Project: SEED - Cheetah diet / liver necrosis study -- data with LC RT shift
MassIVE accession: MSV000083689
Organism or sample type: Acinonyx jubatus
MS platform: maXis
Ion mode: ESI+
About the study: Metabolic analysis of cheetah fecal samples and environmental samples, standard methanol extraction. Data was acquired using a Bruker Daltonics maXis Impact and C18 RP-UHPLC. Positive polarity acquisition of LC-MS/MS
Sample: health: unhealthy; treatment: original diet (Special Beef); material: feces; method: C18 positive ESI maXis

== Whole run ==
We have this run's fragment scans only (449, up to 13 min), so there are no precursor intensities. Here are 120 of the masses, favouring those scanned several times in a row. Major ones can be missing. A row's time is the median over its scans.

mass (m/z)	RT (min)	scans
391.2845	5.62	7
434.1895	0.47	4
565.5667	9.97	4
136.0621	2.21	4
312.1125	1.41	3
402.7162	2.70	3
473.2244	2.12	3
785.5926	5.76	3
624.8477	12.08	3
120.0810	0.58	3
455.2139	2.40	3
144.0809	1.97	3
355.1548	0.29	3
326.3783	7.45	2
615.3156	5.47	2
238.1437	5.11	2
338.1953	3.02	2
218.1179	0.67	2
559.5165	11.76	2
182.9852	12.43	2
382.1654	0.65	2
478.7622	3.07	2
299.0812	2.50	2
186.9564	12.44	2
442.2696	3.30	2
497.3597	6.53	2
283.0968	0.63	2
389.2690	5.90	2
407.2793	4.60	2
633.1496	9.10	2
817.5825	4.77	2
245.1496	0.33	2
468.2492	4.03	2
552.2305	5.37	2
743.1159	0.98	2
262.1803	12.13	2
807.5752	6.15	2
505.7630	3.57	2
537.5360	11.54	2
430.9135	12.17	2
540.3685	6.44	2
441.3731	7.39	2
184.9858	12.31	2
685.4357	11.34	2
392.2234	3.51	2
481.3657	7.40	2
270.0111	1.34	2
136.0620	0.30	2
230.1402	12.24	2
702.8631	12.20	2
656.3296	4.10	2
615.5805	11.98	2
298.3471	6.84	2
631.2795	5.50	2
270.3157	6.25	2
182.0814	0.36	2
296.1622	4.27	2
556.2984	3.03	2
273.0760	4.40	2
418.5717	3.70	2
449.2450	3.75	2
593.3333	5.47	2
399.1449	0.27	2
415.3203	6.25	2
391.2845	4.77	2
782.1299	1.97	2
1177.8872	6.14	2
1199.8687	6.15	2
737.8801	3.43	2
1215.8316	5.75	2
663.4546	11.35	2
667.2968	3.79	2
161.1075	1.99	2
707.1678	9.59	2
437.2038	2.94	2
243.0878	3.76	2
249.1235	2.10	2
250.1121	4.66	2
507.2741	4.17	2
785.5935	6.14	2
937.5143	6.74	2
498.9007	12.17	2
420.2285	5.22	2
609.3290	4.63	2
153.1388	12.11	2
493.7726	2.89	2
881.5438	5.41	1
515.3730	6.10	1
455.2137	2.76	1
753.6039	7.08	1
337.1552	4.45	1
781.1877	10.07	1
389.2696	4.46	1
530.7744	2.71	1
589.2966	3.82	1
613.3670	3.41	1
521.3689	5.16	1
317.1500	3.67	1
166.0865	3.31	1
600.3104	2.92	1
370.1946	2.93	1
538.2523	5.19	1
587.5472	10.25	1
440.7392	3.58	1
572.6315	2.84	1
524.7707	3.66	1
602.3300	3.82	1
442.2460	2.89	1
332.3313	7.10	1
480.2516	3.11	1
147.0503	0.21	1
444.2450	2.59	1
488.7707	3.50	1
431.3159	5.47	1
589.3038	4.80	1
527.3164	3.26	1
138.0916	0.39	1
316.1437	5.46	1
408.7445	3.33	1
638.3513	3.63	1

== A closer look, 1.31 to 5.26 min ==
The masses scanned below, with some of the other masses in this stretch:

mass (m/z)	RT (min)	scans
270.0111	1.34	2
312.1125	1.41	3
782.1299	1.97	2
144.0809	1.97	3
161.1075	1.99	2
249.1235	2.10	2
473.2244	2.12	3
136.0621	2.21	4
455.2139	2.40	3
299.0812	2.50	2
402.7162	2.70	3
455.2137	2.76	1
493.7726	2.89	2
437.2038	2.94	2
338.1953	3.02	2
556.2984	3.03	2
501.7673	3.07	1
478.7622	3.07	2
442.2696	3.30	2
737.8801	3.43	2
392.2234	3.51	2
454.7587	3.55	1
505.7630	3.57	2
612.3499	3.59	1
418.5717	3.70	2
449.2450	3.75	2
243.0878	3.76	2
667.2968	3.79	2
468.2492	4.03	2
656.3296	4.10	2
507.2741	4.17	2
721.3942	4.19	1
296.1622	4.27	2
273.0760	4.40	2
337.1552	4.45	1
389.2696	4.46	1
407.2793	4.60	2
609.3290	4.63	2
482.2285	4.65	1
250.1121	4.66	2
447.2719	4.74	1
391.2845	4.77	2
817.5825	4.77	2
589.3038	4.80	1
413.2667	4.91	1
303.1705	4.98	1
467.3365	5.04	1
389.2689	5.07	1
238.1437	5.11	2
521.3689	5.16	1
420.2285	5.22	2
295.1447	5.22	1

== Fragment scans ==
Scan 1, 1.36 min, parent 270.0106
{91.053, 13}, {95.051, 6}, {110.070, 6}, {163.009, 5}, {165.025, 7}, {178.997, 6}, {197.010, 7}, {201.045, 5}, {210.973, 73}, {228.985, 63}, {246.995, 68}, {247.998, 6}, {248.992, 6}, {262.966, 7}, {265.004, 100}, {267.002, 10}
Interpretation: Reads as metal adduct ion.

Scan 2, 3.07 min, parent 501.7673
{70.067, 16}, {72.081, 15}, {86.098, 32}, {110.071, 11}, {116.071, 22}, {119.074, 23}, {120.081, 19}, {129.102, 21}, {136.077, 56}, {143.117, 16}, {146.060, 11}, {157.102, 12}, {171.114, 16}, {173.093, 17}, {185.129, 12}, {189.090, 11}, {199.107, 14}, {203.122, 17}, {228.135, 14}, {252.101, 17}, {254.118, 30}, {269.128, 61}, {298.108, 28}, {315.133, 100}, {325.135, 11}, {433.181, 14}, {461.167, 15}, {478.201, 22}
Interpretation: Fragments with one fitting formula: 171.114 C8H15N2O2+, 157.102 C12H13+, 129.102 C6H13N2O+, 120.081 C8H10N+, 110.071 C5H8N3+, 72.081 C4H10N+. No formula scored well. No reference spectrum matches.

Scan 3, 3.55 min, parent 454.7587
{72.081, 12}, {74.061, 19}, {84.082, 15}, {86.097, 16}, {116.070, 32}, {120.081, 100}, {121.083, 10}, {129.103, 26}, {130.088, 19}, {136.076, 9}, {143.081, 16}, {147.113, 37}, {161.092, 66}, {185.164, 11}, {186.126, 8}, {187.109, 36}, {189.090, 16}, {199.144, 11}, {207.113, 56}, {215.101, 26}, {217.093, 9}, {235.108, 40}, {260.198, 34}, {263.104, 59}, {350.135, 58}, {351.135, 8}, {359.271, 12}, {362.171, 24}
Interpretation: Fragments with one fitting formula: 147.113 C6H15N2O2+, 143.081 C6H11N2O2+, 136.076 C8H10NO+, 129.103 C6H13N2O+, 120.081 C8H10N+, 116.070 C5H10NO2+, 86.097 C5H12N+, 72.081 C4H10N+. No formula scored well. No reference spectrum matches.

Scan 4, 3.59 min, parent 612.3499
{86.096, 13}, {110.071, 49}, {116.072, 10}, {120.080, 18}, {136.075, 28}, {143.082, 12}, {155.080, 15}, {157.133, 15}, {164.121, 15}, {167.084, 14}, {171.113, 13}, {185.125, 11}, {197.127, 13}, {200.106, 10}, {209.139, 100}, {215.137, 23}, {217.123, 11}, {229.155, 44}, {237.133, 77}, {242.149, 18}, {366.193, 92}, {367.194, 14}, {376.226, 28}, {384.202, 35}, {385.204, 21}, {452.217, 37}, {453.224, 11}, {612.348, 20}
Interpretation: C31H46N7O6+; most likely C31H45N7O6 as [M+H]+. No structure assigned. Class: Polypeptides.
Peak formulas, by exact mass: 86.096: C5H12N+ | 110.071: C5H8N3+ | 136.075: C8H10NO+ | 143.082: C6H11N2O2+ | 155.080: C5H9N5O+• | 157.133: C8H17N2O+ | 164.121: C11H16O+• | 171.113: C8H15N2O2+ | 197.127: C8H15N5O+• | 200.106: C11H12N4+• | 209.139: C9H21O5+ | 217.123: C14H17O2+ | 229.155: C11H21N2O3+ | 237.133: C10H21O6+ | 242.149: C9H18N6O2+• | 366.193: C20H24N5O2+ | 376.226: C21H26N7+ | 384.202: C17H28N4O6+• | 385.204: C26H27NO2+• | 453.224: C23H29N6O4+ | 612.348: precursor

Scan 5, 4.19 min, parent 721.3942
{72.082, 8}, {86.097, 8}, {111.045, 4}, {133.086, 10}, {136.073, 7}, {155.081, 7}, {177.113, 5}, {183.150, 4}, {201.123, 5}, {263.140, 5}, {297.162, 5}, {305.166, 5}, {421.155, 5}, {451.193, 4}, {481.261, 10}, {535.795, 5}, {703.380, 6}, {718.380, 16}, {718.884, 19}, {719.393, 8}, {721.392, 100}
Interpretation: Fragments with one fitting formula: 155.081 C7H11N2O2+, 133.086 C6H13O3+, 86.097 C5H12N+. No formula scored well. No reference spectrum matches.

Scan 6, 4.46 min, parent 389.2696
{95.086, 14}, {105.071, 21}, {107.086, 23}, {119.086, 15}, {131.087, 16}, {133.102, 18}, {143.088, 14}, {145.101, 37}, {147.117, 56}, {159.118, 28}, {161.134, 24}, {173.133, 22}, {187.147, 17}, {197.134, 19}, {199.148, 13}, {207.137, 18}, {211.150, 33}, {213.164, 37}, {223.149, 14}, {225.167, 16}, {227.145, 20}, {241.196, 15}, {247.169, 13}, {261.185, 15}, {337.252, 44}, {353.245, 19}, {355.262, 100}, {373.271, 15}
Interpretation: The ion is C24H37O4+. A better scan would help confirm this.

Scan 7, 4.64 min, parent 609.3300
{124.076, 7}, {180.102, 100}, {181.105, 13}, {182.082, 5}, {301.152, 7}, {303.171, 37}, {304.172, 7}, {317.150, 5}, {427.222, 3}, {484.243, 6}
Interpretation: C33H45N4O7+; most likely C33H44N4O7 as [M+H]+. No structure assigned. Class: Tetrapyrroles and derivatives.
Peak formulas, by exact mass: 124.076: C7H10NO+ | 180.102: C10H14NO2+ | 182.082: C9H12NO3+ | 301.152: C12H21N4O5+ | 303.171: C17H23N2O3+ | 317.150: C17H21N2O4+

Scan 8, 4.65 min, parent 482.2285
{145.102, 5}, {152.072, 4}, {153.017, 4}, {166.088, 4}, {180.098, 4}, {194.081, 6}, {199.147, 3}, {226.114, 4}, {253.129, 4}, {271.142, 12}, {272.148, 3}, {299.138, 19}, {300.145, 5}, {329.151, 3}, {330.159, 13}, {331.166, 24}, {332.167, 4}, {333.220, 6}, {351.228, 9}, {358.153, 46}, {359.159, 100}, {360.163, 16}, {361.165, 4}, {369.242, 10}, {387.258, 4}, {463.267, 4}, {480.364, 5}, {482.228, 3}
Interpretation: C26H32N3O6+; most likely C26H31N3O6 as [M+H]+. No structure assigned.

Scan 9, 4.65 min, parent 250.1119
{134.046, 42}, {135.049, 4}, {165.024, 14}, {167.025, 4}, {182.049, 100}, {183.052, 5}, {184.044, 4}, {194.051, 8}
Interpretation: Mass differences fit C5H8 to 182.049. Fragments with one fitting formula: 134.046 C5H4N5+. No formula scored well. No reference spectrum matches.

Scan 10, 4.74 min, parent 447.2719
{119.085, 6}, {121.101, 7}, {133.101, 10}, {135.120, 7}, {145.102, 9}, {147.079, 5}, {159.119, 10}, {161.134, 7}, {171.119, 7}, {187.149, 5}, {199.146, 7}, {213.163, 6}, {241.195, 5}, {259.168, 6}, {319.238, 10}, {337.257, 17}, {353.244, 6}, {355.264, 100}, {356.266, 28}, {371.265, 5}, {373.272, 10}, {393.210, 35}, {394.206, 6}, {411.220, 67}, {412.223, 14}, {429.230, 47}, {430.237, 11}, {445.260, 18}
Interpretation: Best ion formula, uncertain: C24H40NaO6+. Another ion of the same compound would help confirm this.

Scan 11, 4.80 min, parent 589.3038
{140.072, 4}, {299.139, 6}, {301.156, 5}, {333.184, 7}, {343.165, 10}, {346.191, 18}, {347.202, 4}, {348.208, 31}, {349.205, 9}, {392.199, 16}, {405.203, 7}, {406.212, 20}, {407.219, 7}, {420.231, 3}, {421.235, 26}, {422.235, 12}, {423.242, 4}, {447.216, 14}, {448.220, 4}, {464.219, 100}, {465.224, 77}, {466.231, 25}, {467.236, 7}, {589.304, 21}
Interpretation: C33H41N4O6+; most likely C33H40N4O6 as [M+H]+. No structure assigned.
Peak formulas, by exact mass: 140.072: C7H10NO2+ | 299.139: C17H19N2O3+ | 301.156: C17H21N2O3+ | 343.165: C19H23N2O4+ | 346.191: C22H24N3O+ | 348.208: C22H26N3O+ | 405.203: C21H29N2O6+ | 406.212: C24H28N3O3+ | 407.219: C21H31N2O6+ | 421.235: C22H33N2O6+ | 422.235: C26H32NO4+ | 447.216: C28H31O5+ | 464.219: C26H30N3O5+ | 589.304: precursor
Possible structures for C33H40N4O6 [M+H]+ (probability): CC=C1C(=CC2=NC(=Cc3[nH]c(CC4NC(=O)C(CC)=C4C)c(C)c3CCC(=O)O)C(CCC(=O)O)=C2C)NC(=O)C1C (in silico) 13% | other 87%

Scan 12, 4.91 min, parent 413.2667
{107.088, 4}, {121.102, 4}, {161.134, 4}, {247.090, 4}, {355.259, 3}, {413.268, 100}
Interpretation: C24H38NaO4+; most likely C24H38O4 as [M+Na]+. No structure assigned.

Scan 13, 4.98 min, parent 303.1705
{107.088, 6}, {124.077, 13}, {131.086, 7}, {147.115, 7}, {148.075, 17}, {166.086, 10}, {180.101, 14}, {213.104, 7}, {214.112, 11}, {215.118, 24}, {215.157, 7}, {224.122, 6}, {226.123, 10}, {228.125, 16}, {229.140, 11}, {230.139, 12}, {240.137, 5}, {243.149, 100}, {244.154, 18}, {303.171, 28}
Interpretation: C17H23N2O3+; most likely C17H22N2O3 as [M+H]+. No structure assigned. A better scan would help confirm this.
Peak formulas, by exact mass: 131.086: C10H11+ | 166.086: C9H12NO2+ | 180.101: C10H14NO2+ | 215.118: C13H15N2O+ | 226.123: C15H16NO+ | 243.149: C15H19N2O+ | 303.171: precursor

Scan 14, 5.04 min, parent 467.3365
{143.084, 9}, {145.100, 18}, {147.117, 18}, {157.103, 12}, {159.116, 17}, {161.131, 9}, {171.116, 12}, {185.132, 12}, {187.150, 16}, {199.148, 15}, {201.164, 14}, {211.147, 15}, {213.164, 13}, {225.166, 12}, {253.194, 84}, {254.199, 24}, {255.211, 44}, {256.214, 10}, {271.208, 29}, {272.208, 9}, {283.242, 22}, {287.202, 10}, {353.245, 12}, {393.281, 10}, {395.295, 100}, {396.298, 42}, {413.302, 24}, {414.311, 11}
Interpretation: The ion is C27H47O6+. A better scan would help confirm this.

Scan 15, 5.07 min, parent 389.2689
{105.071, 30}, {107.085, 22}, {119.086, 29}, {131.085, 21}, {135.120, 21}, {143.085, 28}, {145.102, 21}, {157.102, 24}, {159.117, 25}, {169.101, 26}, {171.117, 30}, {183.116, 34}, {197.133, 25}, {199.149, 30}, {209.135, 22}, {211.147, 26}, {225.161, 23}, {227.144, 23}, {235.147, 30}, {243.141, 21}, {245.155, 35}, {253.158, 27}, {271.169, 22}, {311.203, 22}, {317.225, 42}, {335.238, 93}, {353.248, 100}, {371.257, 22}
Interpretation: [M+H-H2O]+ of C24H38O5, probably 7-Ketodeoxycholic acid, CC(CCC(=O)O)C1CCC2C3C(=O)CC4CC(O)CCC4(C)C3CC(O)C12C. Class: Steroids and steroid derivatives.
Peak formulas, by exact mass: 105.071: C8H9+ | 107.085: C8H11+ | 119.086: C9H11+ | 143.085: C11H11+ | 145.102: C11H13+ | 157.102: C12H13+ | 159.117: C12H15+ | 169.101: C13H13+ | 171.117: C13H15+ | 183.116: C14H15+ | 197.133: C15H17+ | 199.149: C15H19+ | 227.144: C16H19O+ | 245.155: C16H21O2+ | 271.169: C18H23O2+ | 335.238: C24H31O+ | 353.248: C24H33O2+
Possible structures (probability): 7-Ketodeoxycholic acid, CC(CCC(=O)O)C1CCC2C3C(=O)CC4CC(O)CCC4(C)C3CC(O)C12C as [M+H-H2O]+ 73% | 9(11),(5beta)-Cholenic acid-3alpha-ol-12-one, CC(CCC(=O)O)C1CCC2C3CCC4CC(O)CCC4(C)C3=CC(=O)C12C as [M+H]+ 4% | other 23%

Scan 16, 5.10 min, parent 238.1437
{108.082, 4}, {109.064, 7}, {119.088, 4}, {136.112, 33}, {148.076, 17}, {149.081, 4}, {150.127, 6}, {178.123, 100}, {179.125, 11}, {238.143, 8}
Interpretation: C13H20NO3+; most likely C13H19NO3 as [M+H]+. No structure assigned.
Peak formulas, by exact mass: 136.112: C9H14N+ | 148.076: C9H10NO+ | 150.127: C10H16N+ | 178.123: C11H16NO+ | 238.143: precursor

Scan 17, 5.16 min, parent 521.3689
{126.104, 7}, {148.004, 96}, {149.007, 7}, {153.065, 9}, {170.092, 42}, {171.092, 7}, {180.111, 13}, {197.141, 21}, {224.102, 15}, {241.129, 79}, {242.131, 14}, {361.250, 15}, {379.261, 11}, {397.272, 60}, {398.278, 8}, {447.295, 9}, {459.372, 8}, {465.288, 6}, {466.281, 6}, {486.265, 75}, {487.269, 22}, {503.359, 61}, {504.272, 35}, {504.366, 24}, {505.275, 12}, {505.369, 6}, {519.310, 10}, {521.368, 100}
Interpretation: C28H49N4O5+; most likely C28H48N4O5 as [M+H]+. No structure assigned.

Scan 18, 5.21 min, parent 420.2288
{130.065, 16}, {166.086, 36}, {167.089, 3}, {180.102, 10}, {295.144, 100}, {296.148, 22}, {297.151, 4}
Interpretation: Best ion formula, uncertain: C25H30N3O3+.
Peak formulas, by exact mass: 130.065: C9H8N+ | 166.086: C9H12NO2+ | 180.102: C10H14NO2+ | 295.144: C18H19N2O2+

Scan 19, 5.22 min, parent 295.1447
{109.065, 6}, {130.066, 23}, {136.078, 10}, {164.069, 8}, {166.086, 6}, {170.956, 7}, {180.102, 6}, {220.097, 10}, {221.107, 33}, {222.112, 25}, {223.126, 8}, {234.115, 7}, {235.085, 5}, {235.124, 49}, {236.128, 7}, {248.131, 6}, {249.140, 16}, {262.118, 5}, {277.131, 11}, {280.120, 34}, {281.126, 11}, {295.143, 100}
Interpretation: Mass differences fit CH2O2 to 249.140, C2H4O2 to 235.124. Fragments with one fitting formula: 130.066 C9H8N+, 109.065 C7H9O+. No formula scored well. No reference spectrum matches.

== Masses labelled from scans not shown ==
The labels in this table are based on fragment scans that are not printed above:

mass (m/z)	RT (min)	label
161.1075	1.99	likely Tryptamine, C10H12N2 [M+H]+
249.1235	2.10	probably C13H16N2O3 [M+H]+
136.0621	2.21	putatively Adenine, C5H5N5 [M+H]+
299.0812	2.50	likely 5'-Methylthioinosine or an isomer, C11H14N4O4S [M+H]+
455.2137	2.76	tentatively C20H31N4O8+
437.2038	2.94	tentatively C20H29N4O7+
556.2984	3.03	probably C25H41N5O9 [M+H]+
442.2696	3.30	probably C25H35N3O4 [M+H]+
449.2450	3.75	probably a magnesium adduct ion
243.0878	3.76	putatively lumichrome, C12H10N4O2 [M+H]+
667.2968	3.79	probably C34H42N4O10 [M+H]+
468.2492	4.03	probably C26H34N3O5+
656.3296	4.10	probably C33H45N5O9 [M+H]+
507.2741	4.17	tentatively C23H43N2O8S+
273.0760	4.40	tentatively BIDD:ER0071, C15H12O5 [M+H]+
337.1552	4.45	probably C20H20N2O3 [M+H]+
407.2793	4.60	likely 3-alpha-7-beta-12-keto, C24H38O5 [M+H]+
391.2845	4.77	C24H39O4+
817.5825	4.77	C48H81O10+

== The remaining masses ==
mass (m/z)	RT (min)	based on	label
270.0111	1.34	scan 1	probably a metal adduct ion
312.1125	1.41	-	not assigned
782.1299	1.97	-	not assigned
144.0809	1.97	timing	probably [M+H-NH3]+ of the molecule that gives 161.1075 (likely Tryptamine)
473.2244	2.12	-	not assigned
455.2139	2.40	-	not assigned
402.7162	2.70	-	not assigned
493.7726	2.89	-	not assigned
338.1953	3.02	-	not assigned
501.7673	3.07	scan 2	not assigned
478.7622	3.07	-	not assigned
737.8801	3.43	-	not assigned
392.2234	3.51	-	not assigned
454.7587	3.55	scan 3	not assigned
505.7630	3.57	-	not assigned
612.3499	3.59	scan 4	probably C31H45N7O6 [M+H]+
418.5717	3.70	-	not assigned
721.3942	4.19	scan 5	not assigned
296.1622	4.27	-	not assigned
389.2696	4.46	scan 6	probably C24H37O4+
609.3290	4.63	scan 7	probably C33H44N4O7 [M+H]+
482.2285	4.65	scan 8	probably C26H31N3O6 [M+H]+
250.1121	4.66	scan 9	not assigned
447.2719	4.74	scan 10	tentatively C24H40NaO6+
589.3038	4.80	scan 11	probably C33H40N4O6 [M+H]+
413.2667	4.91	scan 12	probably C24H38O4 [M+Na]+
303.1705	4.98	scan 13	probably C17H22N2O3 [M+H]+
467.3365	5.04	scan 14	probably C27H47O6+
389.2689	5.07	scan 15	likely 7-Ketodeoxycholic acid, C24H38O5 [M+H-H2O]+
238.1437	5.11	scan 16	probably C13H19NO3 [M+H]+
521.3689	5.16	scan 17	probably C28H48N4O5 [M+H]+
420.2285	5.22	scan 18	tentatively C25H30N3O3+
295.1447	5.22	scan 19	not assigned

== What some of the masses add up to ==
- At 1.99 min, 2 masses probably come from one molecule, likely Tryptamine (C10H12N2): 161.1075 [M+H]+ and 144.0809 [M+H-NH3]+.